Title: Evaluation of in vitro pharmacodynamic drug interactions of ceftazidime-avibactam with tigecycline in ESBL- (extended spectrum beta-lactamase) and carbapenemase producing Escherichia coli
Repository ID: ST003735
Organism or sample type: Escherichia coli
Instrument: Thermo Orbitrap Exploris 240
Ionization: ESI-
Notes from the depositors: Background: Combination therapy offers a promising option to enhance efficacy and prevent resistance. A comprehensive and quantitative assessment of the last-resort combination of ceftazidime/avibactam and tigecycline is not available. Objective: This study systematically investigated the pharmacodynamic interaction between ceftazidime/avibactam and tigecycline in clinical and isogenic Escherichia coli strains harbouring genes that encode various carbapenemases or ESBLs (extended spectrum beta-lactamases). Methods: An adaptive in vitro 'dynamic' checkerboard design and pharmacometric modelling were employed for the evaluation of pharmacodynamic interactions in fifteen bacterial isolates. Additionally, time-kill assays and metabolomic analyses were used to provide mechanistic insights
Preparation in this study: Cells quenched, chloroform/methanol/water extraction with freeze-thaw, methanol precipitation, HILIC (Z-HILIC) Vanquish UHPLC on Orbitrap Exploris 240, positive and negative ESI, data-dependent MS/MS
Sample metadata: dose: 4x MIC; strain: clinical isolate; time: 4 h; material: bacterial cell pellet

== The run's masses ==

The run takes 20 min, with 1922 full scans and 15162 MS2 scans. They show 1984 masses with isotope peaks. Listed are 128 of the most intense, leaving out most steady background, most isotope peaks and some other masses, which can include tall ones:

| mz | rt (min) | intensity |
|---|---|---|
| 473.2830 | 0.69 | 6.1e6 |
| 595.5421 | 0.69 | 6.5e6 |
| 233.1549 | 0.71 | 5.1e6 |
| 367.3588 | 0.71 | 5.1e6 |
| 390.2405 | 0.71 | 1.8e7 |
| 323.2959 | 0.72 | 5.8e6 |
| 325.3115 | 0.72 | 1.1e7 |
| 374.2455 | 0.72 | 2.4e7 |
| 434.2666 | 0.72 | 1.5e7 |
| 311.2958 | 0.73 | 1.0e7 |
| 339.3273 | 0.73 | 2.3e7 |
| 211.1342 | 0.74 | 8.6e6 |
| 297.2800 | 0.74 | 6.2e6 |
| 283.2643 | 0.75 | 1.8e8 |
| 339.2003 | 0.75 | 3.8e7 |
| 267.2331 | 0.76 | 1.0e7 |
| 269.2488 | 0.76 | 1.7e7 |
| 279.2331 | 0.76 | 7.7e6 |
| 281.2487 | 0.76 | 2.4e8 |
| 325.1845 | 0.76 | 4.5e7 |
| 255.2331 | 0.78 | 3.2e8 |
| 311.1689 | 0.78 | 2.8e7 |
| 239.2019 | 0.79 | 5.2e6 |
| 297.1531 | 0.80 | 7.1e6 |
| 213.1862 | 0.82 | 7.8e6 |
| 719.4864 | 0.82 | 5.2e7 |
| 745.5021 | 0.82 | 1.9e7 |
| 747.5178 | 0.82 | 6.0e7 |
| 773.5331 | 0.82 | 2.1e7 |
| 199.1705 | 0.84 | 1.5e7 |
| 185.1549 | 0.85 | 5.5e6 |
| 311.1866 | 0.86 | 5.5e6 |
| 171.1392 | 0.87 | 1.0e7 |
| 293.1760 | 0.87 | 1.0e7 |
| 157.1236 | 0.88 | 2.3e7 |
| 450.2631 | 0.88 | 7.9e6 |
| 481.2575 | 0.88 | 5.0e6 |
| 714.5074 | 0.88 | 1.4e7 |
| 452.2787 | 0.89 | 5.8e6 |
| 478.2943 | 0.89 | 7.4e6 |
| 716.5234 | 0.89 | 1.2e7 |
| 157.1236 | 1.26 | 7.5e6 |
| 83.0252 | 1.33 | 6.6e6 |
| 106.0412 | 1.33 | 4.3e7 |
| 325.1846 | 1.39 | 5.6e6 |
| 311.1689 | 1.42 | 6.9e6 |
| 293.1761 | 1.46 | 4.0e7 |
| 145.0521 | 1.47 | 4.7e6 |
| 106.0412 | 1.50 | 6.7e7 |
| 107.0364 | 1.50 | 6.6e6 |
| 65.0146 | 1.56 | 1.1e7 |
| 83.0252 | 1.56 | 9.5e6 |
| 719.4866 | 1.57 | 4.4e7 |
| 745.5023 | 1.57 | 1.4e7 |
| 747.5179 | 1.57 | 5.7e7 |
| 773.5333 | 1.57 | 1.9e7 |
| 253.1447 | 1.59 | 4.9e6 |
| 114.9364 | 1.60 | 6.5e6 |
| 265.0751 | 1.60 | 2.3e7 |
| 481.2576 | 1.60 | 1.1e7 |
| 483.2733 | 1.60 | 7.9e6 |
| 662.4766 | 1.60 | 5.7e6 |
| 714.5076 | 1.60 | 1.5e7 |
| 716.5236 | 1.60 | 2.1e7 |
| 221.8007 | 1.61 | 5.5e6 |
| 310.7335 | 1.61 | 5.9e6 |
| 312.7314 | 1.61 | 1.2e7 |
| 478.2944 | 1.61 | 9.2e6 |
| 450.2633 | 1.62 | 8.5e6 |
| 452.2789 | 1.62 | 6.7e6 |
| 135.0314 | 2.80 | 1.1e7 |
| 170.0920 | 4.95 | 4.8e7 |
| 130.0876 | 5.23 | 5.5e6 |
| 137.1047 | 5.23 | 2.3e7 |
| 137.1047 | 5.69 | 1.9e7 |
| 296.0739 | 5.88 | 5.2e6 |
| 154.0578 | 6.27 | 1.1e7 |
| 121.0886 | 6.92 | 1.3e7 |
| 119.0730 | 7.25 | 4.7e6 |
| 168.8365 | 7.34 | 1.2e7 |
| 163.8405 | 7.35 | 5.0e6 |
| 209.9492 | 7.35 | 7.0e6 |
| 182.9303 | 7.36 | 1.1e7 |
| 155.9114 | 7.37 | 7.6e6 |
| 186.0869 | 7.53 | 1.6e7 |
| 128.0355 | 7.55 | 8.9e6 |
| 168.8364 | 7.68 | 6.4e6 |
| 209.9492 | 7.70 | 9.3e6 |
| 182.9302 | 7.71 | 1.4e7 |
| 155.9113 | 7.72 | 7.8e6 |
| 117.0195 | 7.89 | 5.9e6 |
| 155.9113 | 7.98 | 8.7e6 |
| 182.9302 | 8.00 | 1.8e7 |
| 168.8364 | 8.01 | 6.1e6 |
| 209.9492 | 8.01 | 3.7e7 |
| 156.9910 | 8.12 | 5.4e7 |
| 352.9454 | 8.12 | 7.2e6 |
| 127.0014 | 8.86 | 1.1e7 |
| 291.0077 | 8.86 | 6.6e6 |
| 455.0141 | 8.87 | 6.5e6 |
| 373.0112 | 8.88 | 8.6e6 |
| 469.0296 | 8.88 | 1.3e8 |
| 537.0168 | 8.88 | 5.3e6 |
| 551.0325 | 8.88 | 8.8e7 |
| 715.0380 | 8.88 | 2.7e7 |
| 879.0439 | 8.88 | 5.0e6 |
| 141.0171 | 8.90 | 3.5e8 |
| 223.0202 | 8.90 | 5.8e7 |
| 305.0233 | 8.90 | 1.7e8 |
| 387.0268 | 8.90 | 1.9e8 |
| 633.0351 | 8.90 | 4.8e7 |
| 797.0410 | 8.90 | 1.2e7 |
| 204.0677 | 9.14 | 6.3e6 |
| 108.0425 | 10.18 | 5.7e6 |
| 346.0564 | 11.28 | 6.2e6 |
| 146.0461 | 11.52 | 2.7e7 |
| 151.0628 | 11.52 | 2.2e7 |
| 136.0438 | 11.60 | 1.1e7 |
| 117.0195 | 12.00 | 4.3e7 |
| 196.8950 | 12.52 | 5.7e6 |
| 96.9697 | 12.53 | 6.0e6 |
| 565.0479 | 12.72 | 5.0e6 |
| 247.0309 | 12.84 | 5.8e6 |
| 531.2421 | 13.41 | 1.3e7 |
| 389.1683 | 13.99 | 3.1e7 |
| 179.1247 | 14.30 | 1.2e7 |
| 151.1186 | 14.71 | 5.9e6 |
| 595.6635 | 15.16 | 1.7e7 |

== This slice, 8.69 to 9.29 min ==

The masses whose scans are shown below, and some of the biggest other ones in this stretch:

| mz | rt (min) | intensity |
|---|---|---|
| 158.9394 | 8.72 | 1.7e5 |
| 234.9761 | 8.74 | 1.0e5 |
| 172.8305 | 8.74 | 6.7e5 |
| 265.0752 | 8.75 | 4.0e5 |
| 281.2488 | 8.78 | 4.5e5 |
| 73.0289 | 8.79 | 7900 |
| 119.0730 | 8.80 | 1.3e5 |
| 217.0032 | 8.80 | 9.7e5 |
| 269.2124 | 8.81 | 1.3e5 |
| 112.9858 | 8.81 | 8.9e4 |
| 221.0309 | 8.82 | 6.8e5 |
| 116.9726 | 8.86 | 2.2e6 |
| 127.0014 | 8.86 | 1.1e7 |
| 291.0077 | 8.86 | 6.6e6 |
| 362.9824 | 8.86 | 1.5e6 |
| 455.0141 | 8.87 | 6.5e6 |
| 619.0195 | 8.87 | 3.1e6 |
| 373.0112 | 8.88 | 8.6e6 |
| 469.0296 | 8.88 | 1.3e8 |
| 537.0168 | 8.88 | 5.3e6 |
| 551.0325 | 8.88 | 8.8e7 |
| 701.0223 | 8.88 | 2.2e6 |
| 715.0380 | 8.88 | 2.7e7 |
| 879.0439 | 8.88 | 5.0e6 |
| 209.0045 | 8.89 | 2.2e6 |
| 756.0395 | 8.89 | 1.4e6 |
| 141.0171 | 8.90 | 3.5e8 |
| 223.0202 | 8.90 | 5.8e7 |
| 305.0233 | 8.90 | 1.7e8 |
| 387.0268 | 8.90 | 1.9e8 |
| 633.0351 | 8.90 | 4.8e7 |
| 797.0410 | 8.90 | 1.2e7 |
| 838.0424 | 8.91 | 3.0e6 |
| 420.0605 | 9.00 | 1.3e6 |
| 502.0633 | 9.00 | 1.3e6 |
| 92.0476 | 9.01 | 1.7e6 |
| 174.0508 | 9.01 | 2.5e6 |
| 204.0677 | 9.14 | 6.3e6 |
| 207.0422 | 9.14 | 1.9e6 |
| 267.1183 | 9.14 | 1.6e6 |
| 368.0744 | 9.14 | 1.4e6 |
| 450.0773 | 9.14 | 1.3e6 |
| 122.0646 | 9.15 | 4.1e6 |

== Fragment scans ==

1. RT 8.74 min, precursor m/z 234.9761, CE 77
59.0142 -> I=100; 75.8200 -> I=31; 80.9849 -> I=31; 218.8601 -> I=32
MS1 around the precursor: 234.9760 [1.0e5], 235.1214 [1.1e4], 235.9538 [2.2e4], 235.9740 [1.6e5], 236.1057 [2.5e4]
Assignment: Likely inorganic or metal-containing ion. A better scan would help confirm this.

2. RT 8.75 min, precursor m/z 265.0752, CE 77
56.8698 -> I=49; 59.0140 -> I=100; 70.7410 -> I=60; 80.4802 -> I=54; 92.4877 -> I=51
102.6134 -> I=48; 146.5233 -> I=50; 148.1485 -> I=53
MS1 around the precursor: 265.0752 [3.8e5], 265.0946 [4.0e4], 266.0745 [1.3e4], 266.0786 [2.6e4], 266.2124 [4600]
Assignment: Ion formula C10H17O6S-; adduct and structure open. A better scan would help confirm this. Much of the strong signal is not assigned to this ion.

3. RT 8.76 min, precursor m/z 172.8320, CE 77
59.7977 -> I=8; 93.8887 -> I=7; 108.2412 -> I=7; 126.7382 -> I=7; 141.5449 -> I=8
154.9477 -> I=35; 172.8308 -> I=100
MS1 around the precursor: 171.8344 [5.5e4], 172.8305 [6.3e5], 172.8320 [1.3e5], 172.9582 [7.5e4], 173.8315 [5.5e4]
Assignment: Likely inorganic or metal-containing ion. A better scan would help confirm this.

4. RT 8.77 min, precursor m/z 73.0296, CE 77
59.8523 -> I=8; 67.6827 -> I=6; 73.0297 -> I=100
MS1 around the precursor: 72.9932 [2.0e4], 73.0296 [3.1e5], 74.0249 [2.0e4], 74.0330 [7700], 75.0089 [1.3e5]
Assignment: Ion formula C3H5O2-; adduct and structure open. A better scan would help confirm this.

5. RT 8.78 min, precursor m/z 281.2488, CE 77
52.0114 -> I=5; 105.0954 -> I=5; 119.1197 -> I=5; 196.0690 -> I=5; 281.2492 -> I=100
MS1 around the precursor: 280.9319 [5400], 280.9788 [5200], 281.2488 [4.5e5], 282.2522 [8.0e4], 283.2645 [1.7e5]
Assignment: Ion formula C18H33O2-; adduct and structure open.

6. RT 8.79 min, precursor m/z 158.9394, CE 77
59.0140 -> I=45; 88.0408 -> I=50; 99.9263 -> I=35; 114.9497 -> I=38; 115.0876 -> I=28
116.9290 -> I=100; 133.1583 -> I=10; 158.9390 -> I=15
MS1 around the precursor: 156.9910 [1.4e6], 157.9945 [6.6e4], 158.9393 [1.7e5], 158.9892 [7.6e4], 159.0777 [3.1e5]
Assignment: Likely inorganic or metal-containing ion. A better scan would help confirm this. The spectrum may be mixed.

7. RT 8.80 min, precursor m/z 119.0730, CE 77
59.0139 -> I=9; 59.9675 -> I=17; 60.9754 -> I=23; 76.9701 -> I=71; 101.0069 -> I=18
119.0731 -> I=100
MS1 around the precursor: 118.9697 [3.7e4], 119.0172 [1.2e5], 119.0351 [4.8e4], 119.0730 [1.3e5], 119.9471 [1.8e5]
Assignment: Likely inorganic or metal-containing ion. The spectrum may be mixed.

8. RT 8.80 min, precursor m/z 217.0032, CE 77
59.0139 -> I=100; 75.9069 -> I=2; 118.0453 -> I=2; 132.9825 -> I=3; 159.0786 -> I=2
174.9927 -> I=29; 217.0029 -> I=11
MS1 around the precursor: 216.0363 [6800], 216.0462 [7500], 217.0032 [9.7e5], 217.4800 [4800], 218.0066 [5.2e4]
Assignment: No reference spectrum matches. Ranked ion formulas (unconfirmed): C4H11O6P2- 0.31. Losses from the precursor: C2H2O to 174.9927.

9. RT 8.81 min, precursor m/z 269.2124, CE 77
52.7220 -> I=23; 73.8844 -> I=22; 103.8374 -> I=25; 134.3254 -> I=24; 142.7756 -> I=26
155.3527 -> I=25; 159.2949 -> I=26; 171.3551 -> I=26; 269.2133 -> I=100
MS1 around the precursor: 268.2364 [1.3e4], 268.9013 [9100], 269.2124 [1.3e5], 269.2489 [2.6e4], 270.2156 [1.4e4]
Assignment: Ion formula probably C16H29O3-. A better scan would help confirm this. Much of the strong signal is not assigned to this ion.

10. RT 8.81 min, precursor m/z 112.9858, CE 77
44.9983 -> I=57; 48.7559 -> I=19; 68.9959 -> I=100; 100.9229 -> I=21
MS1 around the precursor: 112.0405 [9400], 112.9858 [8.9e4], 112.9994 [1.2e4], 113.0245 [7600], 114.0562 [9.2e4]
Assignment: Ion C2F3O2-, likely [M-H]- of C2HF3O2; structure open. Class: Carboxylic acids and derivatives.
Chance of each structure for C2HF3O2 [M-H]-: 49% Trifluoroacetic acid, O=C(O)C(F)(F)F; 12% 2,2-difluoro-2-hydroxyacetyl fluoride, O=C(F)C(O)(F)F; 5% 3,3,4-trifluorodioxetane, FC1OOC1(F)F; 34% none of these
Peak assignments: 68.9959 = CF3- (CO2 lost)

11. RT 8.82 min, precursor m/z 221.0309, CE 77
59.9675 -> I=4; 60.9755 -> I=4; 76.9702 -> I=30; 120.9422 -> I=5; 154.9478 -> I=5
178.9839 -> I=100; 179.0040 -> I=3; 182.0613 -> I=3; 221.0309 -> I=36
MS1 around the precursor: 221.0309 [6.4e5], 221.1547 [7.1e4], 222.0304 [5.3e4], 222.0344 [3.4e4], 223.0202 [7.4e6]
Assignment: Likely inorganic or metal-containing ion.

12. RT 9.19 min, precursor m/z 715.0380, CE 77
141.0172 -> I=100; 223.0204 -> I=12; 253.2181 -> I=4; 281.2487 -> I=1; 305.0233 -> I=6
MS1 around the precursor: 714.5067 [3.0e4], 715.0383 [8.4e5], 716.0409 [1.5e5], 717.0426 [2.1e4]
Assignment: Reads as salt cluster ion (C18H27O18Na8-).

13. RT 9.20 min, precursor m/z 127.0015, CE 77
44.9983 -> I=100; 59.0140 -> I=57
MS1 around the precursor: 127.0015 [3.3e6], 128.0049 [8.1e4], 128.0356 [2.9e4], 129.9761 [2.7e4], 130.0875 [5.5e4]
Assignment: Reads as salt cluster ion (C3H4O4Na-).

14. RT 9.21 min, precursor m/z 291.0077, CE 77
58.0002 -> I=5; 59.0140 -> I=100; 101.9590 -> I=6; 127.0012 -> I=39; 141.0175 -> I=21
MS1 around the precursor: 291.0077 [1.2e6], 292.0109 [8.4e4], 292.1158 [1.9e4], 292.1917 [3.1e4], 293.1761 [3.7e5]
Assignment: Ion formula C7H14Cl2N2O4P-; adduct and structure open. A better scan would help confirm this.

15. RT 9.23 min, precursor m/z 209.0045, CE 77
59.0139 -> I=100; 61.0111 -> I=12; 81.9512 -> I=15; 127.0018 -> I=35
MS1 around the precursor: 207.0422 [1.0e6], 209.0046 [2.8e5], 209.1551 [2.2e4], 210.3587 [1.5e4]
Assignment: Reads as salt cluster ion (C5H7O6Na2-). A better scan would help confirm this.

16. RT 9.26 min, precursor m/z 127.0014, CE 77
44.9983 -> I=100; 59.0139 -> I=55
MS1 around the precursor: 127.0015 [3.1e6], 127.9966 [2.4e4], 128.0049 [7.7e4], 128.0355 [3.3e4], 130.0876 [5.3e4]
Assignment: Reads as salt cluster ion (C3H4O4Na-).

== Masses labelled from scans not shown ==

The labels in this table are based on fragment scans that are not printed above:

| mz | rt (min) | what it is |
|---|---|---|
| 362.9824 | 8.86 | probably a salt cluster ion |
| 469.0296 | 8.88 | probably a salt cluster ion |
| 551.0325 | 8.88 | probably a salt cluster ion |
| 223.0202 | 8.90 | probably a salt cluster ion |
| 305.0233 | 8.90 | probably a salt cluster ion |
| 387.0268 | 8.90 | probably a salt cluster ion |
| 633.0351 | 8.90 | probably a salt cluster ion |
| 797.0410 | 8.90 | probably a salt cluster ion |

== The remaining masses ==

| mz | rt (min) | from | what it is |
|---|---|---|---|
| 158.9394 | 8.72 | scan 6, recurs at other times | probably an inorganic or metal-containing ion (perhaps background, or a peak's tail) |
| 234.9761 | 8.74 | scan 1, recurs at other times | probably an inorganic or metal-containing ion (perhaps background, or a peak's tail) |
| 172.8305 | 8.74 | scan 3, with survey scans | probably an isotope peak of 170.8335 |
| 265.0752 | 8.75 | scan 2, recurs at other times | probably C10H17O6S- (the spectrum may be mixed) (perhaps background, or a peak's tail) |
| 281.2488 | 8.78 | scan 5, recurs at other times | probably C18H33O2- (perhaps background, or a peak's tail) |
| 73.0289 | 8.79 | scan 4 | probably C3H5O2- |
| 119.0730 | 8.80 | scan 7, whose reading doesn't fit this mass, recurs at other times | unassigned (perhaps background, or a peak's tail) |
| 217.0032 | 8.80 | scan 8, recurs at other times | unassigned (perhaps background, or a peak's tail) |
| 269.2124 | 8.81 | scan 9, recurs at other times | tentatively C16H29O3- (the spectrum may be mixed) (perhaps background, or a peak's tail) |
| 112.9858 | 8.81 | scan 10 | probably C2HF3O2 [M-H]- |
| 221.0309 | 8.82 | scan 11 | probably an inorganic or metal-containing ion |
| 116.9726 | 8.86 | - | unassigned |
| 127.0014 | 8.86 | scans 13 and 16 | probably a salt cluster ion |
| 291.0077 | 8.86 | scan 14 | probably C7H14Cl2N2O4P- |
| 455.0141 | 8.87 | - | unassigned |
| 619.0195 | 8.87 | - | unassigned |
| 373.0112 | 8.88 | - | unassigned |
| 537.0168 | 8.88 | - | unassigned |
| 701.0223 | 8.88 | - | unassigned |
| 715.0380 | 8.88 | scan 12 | probably a salt cluster ion |
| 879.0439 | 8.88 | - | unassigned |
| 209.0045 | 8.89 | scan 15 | probably a salt cluster ion |
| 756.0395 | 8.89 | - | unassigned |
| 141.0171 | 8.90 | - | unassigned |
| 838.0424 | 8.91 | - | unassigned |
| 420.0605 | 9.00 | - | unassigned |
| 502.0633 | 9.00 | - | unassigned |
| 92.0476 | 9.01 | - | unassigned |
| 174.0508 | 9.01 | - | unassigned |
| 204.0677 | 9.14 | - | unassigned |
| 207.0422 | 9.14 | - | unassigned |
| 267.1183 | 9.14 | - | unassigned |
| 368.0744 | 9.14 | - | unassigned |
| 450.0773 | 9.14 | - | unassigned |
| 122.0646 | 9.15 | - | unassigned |